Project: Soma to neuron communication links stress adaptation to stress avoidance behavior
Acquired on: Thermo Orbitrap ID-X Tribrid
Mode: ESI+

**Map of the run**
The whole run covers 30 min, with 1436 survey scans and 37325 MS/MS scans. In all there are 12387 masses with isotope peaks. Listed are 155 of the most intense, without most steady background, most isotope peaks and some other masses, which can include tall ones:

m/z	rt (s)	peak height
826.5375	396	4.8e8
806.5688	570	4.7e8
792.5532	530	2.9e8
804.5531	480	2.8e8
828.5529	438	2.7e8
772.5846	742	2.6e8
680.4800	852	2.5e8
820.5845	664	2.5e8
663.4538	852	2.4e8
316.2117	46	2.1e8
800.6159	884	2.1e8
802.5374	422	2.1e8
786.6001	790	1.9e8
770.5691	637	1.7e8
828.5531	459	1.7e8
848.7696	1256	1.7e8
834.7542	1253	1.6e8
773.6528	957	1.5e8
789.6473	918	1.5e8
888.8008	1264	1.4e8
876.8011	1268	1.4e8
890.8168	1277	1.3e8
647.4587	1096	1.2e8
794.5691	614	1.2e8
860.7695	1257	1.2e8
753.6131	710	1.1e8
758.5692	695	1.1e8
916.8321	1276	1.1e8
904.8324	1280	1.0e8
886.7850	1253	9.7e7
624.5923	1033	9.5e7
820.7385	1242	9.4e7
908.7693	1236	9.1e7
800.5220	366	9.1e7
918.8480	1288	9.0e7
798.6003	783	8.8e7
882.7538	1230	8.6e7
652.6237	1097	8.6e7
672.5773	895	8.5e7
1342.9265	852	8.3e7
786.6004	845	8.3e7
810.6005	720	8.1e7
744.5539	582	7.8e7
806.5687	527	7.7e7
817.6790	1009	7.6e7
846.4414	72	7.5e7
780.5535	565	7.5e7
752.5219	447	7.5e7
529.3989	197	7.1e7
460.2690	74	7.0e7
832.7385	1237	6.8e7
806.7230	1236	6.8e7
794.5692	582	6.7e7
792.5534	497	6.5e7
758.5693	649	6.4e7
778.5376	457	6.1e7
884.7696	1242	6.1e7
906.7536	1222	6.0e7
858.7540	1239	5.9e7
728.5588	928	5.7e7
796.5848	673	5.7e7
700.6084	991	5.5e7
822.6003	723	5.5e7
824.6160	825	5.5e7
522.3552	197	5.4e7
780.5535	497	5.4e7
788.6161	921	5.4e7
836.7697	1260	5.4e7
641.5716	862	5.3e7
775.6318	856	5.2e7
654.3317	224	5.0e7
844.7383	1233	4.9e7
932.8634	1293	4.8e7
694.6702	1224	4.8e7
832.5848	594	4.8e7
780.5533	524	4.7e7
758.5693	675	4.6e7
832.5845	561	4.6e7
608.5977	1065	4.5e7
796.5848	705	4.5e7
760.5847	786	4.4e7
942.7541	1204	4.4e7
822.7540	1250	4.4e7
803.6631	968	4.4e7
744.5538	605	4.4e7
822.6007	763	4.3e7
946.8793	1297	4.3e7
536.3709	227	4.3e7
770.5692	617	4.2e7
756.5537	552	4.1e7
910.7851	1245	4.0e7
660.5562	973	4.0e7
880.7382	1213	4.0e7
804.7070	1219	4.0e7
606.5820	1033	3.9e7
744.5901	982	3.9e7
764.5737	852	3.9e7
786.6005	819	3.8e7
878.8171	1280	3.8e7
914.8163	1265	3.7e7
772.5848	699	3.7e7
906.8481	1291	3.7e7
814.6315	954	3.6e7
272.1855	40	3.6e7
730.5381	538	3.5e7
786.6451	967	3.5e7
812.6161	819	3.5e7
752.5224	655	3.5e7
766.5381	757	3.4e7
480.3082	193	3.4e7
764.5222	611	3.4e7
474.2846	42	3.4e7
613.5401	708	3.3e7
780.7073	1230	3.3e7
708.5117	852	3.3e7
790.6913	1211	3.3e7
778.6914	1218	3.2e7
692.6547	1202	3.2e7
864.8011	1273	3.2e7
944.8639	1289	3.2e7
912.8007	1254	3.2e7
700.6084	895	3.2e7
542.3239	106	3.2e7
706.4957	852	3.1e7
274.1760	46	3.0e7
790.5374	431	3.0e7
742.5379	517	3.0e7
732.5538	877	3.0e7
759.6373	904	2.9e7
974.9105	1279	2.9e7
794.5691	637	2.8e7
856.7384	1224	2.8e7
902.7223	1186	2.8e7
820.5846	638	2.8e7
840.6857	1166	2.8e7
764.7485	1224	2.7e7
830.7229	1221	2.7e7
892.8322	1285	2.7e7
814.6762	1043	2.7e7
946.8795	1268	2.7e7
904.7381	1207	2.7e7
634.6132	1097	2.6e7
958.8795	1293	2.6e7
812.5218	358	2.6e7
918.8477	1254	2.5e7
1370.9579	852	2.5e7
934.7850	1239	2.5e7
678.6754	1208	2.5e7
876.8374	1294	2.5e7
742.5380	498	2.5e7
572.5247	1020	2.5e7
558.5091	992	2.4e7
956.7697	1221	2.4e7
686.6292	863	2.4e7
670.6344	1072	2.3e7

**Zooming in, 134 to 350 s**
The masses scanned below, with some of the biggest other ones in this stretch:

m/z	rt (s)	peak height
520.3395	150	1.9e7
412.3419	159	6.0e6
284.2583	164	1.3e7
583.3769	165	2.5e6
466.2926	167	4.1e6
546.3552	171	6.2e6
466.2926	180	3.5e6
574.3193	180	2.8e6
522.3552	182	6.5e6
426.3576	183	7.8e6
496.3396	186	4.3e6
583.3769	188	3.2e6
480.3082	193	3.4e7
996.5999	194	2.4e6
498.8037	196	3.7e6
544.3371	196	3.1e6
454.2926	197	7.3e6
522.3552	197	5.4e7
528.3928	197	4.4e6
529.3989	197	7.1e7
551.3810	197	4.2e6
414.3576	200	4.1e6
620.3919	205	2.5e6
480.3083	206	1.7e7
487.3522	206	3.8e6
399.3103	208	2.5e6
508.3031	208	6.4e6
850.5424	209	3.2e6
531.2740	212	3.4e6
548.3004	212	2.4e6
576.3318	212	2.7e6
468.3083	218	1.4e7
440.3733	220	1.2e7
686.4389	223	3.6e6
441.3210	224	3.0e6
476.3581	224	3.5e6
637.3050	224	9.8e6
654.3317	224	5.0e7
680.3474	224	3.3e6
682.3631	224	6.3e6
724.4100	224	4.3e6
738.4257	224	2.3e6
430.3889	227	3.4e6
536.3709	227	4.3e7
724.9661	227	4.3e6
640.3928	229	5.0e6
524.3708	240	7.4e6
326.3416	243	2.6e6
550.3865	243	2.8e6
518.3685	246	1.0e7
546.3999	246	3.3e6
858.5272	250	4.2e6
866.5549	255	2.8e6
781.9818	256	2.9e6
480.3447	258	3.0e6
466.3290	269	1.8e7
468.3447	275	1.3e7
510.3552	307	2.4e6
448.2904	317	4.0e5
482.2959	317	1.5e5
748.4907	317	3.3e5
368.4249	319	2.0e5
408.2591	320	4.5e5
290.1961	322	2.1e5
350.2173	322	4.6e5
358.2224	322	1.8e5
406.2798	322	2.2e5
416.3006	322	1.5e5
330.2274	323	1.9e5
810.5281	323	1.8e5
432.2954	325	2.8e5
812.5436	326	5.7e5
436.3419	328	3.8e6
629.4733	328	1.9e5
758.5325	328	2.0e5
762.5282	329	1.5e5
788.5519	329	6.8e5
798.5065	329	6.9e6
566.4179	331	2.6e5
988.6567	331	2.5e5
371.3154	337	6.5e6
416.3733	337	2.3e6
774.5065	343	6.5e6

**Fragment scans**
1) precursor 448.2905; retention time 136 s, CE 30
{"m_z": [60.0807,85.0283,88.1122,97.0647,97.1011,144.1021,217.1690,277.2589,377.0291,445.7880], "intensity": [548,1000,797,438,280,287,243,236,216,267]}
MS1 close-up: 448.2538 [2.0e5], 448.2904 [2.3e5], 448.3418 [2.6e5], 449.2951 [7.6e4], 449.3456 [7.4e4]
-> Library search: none. Formula: undetermined. Low-mass fragments fit 97.1011 C7H13+, 97.0647 C6H9O+, 88.1122 C5H14N+, 85.0283 C4H5O2+, 60.0807 C3H10N+. The spectrum may be mixed.

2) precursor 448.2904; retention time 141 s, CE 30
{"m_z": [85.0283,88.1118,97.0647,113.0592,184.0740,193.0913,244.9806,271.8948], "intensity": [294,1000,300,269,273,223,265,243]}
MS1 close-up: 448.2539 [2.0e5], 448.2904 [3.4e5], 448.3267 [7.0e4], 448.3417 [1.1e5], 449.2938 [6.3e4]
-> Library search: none. Formula candidates: C22H42NO8+, score 0.49. Low-mass fragments fit 113.0592 C6H9O2+, 97.0647 C6H9O+, 88.1118 C5H14N+, 85.0283 C4H5O2+. The spectrum may be mixed.

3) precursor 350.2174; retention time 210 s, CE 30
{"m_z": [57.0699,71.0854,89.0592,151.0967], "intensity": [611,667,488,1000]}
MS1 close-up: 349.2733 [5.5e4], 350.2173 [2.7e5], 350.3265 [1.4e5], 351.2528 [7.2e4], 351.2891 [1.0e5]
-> Best ion formula, uncertain: C16H32NO7+.
Fragment ions:
  57.0699 C4H9+
  71.0854 C5H11+
  89.0592 C4H9O2+
  151.0967 C6H15O4+

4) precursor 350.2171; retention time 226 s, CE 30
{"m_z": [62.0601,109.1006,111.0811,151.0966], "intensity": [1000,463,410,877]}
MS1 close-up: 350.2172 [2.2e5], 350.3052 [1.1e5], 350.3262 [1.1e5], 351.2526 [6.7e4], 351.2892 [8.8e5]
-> Best ion formula, uncertain: C16H32NO7+. This scan alone may not settle the call. The spectrum may be mixed.
Fragment ions:
  62.0601 C2H8NO+
  109.1006 C8H13+
  111.0811 C7H11O+
  151.0966 C6H15O4+

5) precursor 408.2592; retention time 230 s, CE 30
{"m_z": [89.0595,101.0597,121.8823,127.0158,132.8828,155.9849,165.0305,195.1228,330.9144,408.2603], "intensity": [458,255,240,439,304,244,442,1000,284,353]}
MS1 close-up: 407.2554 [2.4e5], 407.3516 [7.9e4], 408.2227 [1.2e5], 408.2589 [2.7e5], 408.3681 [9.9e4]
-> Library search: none. Formula: undetermined. Low-mass fragments fit 101.0597 C5H9O2+, 89.0595 C4H9O2+.

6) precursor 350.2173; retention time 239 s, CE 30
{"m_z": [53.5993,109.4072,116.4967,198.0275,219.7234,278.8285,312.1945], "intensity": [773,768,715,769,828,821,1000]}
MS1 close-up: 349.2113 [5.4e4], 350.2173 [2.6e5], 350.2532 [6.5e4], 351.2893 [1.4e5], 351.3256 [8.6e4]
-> Best ion formula, uncertain: C16H32NO7+. This scan alone may not settle the call. Some main peaks are unassigned, so the spectrum may be mixed.

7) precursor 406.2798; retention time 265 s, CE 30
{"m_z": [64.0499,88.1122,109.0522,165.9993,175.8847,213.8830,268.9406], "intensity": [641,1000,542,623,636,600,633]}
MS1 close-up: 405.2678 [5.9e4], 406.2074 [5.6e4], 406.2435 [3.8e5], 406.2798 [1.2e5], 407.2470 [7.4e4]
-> Best ion formula, uncertain: C20H40NO7+. This scan alone may not settle the call. Some main peaks are unassigned, so the spectrum may be mixed. The spectrum may be mixed.

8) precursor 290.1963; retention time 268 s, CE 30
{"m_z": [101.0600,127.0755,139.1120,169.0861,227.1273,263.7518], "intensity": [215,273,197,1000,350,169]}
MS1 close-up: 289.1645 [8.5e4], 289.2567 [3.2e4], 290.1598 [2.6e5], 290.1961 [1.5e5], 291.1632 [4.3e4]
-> Best ion formula, uncertain: C14H28NO5+. Some main peaks are unassigned, so the spectrum may be mixed. The spectrum may be mixed.

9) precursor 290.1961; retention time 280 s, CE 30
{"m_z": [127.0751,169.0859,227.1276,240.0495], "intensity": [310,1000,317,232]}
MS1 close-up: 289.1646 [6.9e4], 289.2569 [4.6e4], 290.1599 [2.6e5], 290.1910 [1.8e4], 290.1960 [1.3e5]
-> Best ion formula, uncertain: C14H28NO5+. This scan alone may not settle the call. Some main peaks are unassigned, so the spectrum may be mixed. The spectrum may be mixed.

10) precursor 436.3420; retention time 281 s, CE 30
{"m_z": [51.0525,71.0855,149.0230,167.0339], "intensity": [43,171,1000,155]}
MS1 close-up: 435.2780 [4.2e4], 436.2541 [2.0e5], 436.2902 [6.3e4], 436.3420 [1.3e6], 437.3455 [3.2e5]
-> C26H46NO4+; most likely C26H42O4 as [M+NH4]+. No structure assigned.
Fragment ions:
  71.0855 C5H11+
  149.0230 C8H5O3+
  167.0339 C8H7O4+
Ranked candidates for C26H42O4 [M+NH4]+:
  Dinonyl phthalate, CCCCCCCCCOC(=O)c1ccccc1C(=O)OCCCCCCCCC 0.11
  Octyl decyl phthalate, CCCCCCCCCCOC(=O)c1ccccc1C(=O)OCCCCCCCC 0.05
  1-O-heptyl 2-O-undecyl benzene-1,2-dicarboxylate, CCCCCCCCCCCOC(=O)c1ccccc1C(=O)OCCCCCCC 0.04
  bis(2-ethylheptyl) benzene-1,2-dicarboxylate, CCCCCC(CC)COC(=O)c1ccccc1C(=O)OCC(CC)CCCCC 0.03
  other 0.77

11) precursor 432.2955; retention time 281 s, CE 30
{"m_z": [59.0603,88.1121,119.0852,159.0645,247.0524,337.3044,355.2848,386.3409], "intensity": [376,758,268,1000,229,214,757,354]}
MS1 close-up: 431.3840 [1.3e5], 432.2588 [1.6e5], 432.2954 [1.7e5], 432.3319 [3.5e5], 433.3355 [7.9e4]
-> Best ion formula, uncertain: C22H42NO7+. This scan alone may not settle the call. The spectrum may be mixed.
Fragment ions:
  88.1121 C5H14N+
  119.0852 C9H11+
  159.0645 C7H11O4+

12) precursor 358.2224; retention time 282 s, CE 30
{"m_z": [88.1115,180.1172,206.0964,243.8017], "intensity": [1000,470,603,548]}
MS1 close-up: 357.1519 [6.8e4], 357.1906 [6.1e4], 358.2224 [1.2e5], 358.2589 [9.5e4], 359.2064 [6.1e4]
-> Best ion formula, uncertain: C18H32NO6+. This scan alone may not settle the call. Some main peaks are unassigned, so the spectrum may be mixed. The spectrum may be mixed.

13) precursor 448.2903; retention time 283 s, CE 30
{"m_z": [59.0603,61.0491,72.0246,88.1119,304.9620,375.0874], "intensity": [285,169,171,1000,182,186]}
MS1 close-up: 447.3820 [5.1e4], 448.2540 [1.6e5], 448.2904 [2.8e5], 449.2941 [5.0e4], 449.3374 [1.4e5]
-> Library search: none. Formula: undetermined. Low-mass fragments fit 88.1119 C5H14N+, 59.0603 C2H7N2+.

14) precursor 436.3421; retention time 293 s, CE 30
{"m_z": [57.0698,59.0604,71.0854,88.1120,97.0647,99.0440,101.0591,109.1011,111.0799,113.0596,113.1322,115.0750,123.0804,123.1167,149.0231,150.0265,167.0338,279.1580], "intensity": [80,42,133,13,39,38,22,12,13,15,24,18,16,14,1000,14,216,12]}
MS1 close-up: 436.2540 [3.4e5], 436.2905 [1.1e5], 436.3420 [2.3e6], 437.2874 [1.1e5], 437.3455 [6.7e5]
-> C26H46NO4+; most likely C26H42O4 as [M+NH4]+. No structure assigned.
Fragment ions:
  57.0698 C4H9+
  71.0854 C5H11+
  149.0231 C8H5O3+
  167.0338 C8H7O4+

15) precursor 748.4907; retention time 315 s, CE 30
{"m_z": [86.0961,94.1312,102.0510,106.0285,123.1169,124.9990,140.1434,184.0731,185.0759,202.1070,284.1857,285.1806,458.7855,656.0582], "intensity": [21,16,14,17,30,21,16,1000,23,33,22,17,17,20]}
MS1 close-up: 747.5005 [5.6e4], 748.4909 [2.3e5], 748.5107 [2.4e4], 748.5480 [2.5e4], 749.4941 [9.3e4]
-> Level 3: PC 34:7 | C42H70NO8P | [M+H]+. Only the total of carbons and double bonds is known.
Fragment ions:
  184.0731 C5H15NO4P+

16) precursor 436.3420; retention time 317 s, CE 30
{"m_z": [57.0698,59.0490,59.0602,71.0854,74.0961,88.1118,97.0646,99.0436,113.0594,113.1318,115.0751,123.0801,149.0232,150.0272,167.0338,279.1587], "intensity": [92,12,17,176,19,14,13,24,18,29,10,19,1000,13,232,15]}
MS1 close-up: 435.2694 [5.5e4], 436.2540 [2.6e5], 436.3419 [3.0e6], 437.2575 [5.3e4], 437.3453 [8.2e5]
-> C26H46NO4+; most likely C26H42O4 as [M+NH4]+. No structure assigned. Likely class: Benzene and substituted derivatives.
Fragment ions:
  57.0698 C4H9+
  71.0854 C5H11+
  149.0232 C8H5O3+
  167.0338 C8H7O4+

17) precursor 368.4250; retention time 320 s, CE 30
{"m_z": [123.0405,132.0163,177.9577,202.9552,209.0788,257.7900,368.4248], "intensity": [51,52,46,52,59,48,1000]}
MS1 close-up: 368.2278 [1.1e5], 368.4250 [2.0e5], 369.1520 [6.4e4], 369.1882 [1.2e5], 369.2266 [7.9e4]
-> Best ion formula, uncertain: C25H54N+. This scan alone may not settle the call. The spectrum may be mixed.

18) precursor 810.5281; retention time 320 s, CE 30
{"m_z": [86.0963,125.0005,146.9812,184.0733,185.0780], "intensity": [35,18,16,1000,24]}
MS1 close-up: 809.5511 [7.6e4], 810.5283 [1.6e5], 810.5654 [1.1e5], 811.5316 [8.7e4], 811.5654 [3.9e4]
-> C44H77NO10P+; most likely C44H76NO10P as [M+H]+. No structure assigned. Likely class: Glycerophospholipids.
Fragment ions:
  184.0733 C5H15NO4P+
Ranked candidates:
  CCCCCCCCCCCCCCCC(=O)OCC(COP(=O)([O-])OCC[N+](C)(C)C)OC(=O)CCCC=CCC1C=CC(=O)C1=CC1OC1CCCCC as [M+H]+ 0.04
  CCCCCC=CC=CC(=O)CCCCCCCC(=O)OC(COC(=O)CCCCCCCCc1oc(CCC)c(C)c1C)COP(=O)(O)OCC[N+](C)(C)C as [M+H]+ 0.03
  CCC=CCC(O)C=CC=CCCCCCCCC(=O)OC(COC(=O)CCCCCCCCc1oc(CCC)c(C)c1C)COP(=O)(O)OCC[N+](C)(C)C as [M+H]+ 0.03
  CCC=CCC(O)C=CC=CCCCCCCCC(=O)OCC(COP(=O)(O)OCC[N+](C)(C)C)OC(=O)CCCCCCCCc1oc(CCC)c(C)c1C as [M+H]+ 0.03
  other 0.87

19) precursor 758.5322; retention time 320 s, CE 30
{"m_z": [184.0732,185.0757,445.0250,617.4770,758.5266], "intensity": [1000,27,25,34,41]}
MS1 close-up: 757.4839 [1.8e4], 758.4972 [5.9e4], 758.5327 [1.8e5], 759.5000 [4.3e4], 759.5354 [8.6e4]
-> Best ion formula, uncertain: C41H77NO9P+.
Fragment ions:
  184.0732 C5H15NO4P+
  758.5266 precursor

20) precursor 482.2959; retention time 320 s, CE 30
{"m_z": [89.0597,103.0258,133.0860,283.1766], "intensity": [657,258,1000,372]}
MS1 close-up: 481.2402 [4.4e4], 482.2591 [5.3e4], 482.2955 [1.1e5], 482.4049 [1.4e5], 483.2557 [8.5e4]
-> Composition C22H44NO10+; not identified further. This scan alone may not settle the call. The spectrum may be mixed.
Fragment ions:
  89.0597 C4H9O2+
  133.0860 C6H13O3+

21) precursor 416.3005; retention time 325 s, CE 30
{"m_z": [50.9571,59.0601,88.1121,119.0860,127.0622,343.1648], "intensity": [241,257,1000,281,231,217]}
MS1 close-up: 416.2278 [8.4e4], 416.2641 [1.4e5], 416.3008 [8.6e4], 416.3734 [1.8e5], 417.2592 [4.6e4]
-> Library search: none. Formula candidates: C22H42NO6+, score 0.43. Low-mass fragments fit 88.1121 C5H14N+, 59.0601 C2H7N2+. The spectrum may be mixed.

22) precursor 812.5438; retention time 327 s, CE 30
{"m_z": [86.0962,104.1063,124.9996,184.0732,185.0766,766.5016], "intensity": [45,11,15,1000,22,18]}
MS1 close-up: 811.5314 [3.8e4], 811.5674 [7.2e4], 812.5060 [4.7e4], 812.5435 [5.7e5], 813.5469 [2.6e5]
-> Composition C44H79NO10P+; not identified further. Likely class: Glycerophospholipids.
Fragment ions:
  86.0962 C5H12N+
  184.0732 C5H15NO4P+

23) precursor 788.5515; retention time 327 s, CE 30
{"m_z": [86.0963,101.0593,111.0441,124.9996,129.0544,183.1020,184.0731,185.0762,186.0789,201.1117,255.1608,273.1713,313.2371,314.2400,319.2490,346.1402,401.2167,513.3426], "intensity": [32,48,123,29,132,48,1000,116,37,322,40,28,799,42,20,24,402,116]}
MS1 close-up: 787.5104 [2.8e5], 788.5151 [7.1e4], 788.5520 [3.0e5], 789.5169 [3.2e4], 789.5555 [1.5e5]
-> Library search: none. Formula: undetermined. Low-mass fragments fit 129.0544 C6H9O3+, 111.0441 C6H7O2+.

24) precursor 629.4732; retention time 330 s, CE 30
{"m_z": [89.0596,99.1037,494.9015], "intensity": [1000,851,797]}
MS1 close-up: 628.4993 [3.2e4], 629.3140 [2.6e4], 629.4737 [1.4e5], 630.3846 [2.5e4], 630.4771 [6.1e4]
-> Best ion formula, uncertain: C34H65N2O8+. This ion alone may not settle the call.

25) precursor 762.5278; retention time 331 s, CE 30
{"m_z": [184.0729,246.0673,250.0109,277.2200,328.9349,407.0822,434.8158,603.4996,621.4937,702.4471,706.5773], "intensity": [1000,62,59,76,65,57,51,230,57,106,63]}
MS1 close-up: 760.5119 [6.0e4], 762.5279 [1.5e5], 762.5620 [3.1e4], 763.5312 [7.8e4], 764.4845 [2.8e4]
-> Composition C40H77NO10P+; not identified further.
Fragment ions:
  184.0729 C5H15NO4P+
  250.0109 C7H9NO7P+
  702.4471 C37H67O10P+•

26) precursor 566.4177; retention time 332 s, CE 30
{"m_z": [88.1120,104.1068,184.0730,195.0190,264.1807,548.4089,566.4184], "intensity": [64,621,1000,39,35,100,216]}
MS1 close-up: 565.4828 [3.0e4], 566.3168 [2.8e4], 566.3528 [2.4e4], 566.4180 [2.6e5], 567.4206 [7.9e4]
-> [M+H]+ of LPC 21:0, C29H60NO7P (rule-based lipid annotation).
Fragment ions:
  88.1120 C5H14N+
  104.1068 C5H14NO+
  184.0730 C5H15NO4P+
  566.4184 precursor

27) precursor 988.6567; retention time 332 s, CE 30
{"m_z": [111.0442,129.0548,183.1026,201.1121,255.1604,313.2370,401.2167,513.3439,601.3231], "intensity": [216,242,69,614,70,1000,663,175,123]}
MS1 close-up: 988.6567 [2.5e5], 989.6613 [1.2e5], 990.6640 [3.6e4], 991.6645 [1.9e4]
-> Best ion formula, uncertain: C52H94NO16+.
Fragment ions:
  111.0442 C6H7O2+
  129.0548 C6H9O3+
  201.1121 C10H17O4+
  313.2370 C18H33O4+
  401.2167 C20H33O8+
  513.3439 C31H47NO5+•

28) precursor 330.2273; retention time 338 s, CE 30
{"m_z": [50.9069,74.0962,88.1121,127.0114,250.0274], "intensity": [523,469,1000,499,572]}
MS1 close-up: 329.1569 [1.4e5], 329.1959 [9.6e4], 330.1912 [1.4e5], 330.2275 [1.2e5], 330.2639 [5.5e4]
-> Best ion formula, uncertain: C17H32NO5+. The spectrum may be mixed.

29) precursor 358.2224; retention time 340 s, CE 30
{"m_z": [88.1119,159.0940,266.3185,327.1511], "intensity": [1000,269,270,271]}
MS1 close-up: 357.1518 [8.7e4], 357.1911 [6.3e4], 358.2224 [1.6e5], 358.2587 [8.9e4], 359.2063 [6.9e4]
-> Best ion formula, uncertain: C18H32NO6+. This scan alone may not settle the call. The spectrum may be mixed.
Fragment ions:
  88.1119 C5H14N+

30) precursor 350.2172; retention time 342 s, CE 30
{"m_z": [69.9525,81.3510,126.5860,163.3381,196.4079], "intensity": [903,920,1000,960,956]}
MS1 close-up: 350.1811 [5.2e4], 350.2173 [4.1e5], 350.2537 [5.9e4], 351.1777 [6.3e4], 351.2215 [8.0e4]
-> Best ion formula, uncertain: C16H32NO7+. This ion alone may not settle the call. Some main peaks are unassigned, so the spectrum may be mixed.

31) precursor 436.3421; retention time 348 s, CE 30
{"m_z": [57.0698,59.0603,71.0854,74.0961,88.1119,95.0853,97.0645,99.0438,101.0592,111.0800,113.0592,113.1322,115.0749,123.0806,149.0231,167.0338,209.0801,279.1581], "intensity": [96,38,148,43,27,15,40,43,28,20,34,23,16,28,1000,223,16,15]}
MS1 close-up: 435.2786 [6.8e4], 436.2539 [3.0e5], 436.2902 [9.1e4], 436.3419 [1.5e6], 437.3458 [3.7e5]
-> C26H46NO4+; most likely C26H42O4 as [M+NH4]+. No structure assigned.
Fragment ions:
  57.0698 C4H9+
  71.0854 C5H11+
  99.0438 C5H7O2+
  149.0231 C8H5O3+
  167.0338 C8H7O4+

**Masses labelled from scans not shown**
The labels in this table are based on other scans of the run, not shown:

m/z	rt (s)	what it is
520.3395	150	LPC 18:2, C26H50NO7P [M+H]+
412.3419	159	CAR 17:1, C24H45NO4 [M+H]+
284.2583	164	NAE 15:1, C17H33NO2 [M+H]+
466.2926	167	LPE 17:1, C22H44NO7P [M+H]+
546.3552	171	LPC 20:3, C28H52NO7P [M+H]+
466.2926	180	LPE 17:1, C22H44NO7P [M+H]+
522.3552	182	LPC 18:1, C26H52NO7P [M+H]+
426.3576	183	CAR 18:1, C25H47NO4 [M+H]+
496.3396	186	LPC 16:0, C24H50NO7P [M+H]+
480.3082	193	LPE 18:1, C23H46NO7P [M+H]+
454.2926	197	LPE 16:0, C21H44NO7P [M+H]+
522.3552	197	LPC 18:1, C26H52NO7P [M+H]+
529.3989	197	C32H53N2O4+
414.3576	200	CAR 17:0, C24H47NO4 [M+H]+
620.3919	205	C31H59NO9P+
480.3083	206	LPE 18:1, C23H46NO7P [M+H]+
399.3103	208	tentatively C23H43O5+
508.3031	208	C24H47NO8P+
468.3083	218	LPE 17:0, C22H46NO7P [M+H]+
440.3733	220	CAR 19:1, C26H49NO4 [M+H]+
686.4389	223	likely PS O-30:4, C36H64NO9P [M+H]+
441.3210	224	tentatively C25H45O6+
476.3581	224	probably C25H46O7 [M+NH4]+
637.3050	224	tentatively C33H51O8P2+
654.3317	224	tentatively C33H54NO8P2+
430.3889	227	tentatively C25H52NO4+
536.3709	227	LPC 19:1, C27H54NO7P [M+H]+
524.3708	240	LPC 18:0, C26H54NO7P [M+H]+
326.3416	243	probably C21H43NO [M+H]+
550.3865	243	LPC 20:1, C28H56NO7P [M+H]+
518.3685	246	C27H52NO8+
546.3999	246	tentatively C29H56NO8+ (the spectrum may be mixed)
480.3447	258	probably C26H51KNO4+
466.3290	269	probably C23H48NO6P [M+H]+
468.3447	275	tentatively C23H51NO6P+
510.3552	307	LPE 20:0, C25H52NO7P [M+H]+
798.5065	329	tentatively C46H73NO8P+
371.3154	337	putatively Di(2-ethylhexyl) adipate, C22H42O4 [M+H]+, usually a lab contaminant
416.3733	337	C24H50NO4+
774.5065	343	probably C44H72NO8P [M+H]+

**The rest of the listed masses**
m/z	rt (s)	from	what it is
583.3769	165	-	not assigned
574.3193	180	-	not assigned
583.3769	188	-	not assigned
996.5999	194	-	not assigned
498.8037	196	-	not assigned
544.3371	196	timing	probably [M+Na]+ of the molecule that gives 522.3552 (LPC 18:1)
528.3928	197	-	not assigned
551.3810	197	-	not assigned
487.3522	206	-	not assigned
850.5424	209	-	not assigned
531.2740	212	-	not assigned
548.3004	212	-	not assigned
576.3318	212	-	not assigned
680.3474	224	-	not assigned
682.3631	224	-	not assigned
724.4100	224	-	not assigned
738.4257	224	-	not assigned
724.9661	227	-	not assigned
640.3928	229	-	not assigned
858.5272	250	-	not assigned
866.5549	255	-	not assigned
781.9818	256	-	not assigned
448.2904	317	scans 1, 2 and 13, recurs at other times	not assigned (perhaps background, or a peak's tail)
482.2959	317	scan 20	probably C22H44NO10+ (the spectrum may be mixed)
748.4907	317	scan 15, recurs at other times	PC 34:7, C42H70NO8P [M+H]+ (perhaps background, or a peak's tail)
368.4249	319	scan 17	tentatively C25H54N+ (the spectrum may be mixed)
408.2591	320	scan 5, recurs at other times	not assigned (perhaps background, or a peak's tail)
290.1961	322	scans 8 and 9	tentatively C14H28NO5+ (the spectrum may be mixed)
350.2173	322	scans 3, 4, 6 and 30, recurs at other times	tentatively C16H32NO7+ (perhaps background, or a peak's tail)
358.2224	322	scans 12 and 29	tentatively C18H32NO6+ (the spectrum may be mixed)
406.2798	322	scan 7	tentatively C20H40NO7+ (the spectrum may be mixed)
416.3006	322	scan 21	not assigned
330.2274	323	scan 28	tentatively C17H32NO5+ (the spectrum may be mixed)
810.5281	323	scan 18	probably C44H76NO10P [M+H]+
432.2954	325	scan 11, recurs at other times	tentatively C22H42NO7+ (the spectrum may be mixed) (perhaps background, or a peak's tail)
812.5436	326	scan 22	C44H79NO10P+
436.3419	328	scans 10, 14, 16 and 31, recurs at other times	probably C26H42O4 [M+NH4]+ (perhaps background, or a peak's tail)
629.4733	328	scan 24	tentatively C34H65N2O8+
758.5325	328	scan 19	tentatively C41H77NO9P+
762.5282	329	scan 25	C40H77NO10P+
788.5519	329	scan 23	not assigned
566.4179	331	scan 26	LPC 21:0, C29H60NO7P [M+H]+
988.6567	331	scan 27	tentatively C52H94NO16+

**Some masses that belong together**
- At 197 s, 2 masses probably come from one molecule, LPC 18:1 (C26H52NO7P): 522.3552 [M+H]+ and 544.3371 [M+Na]+.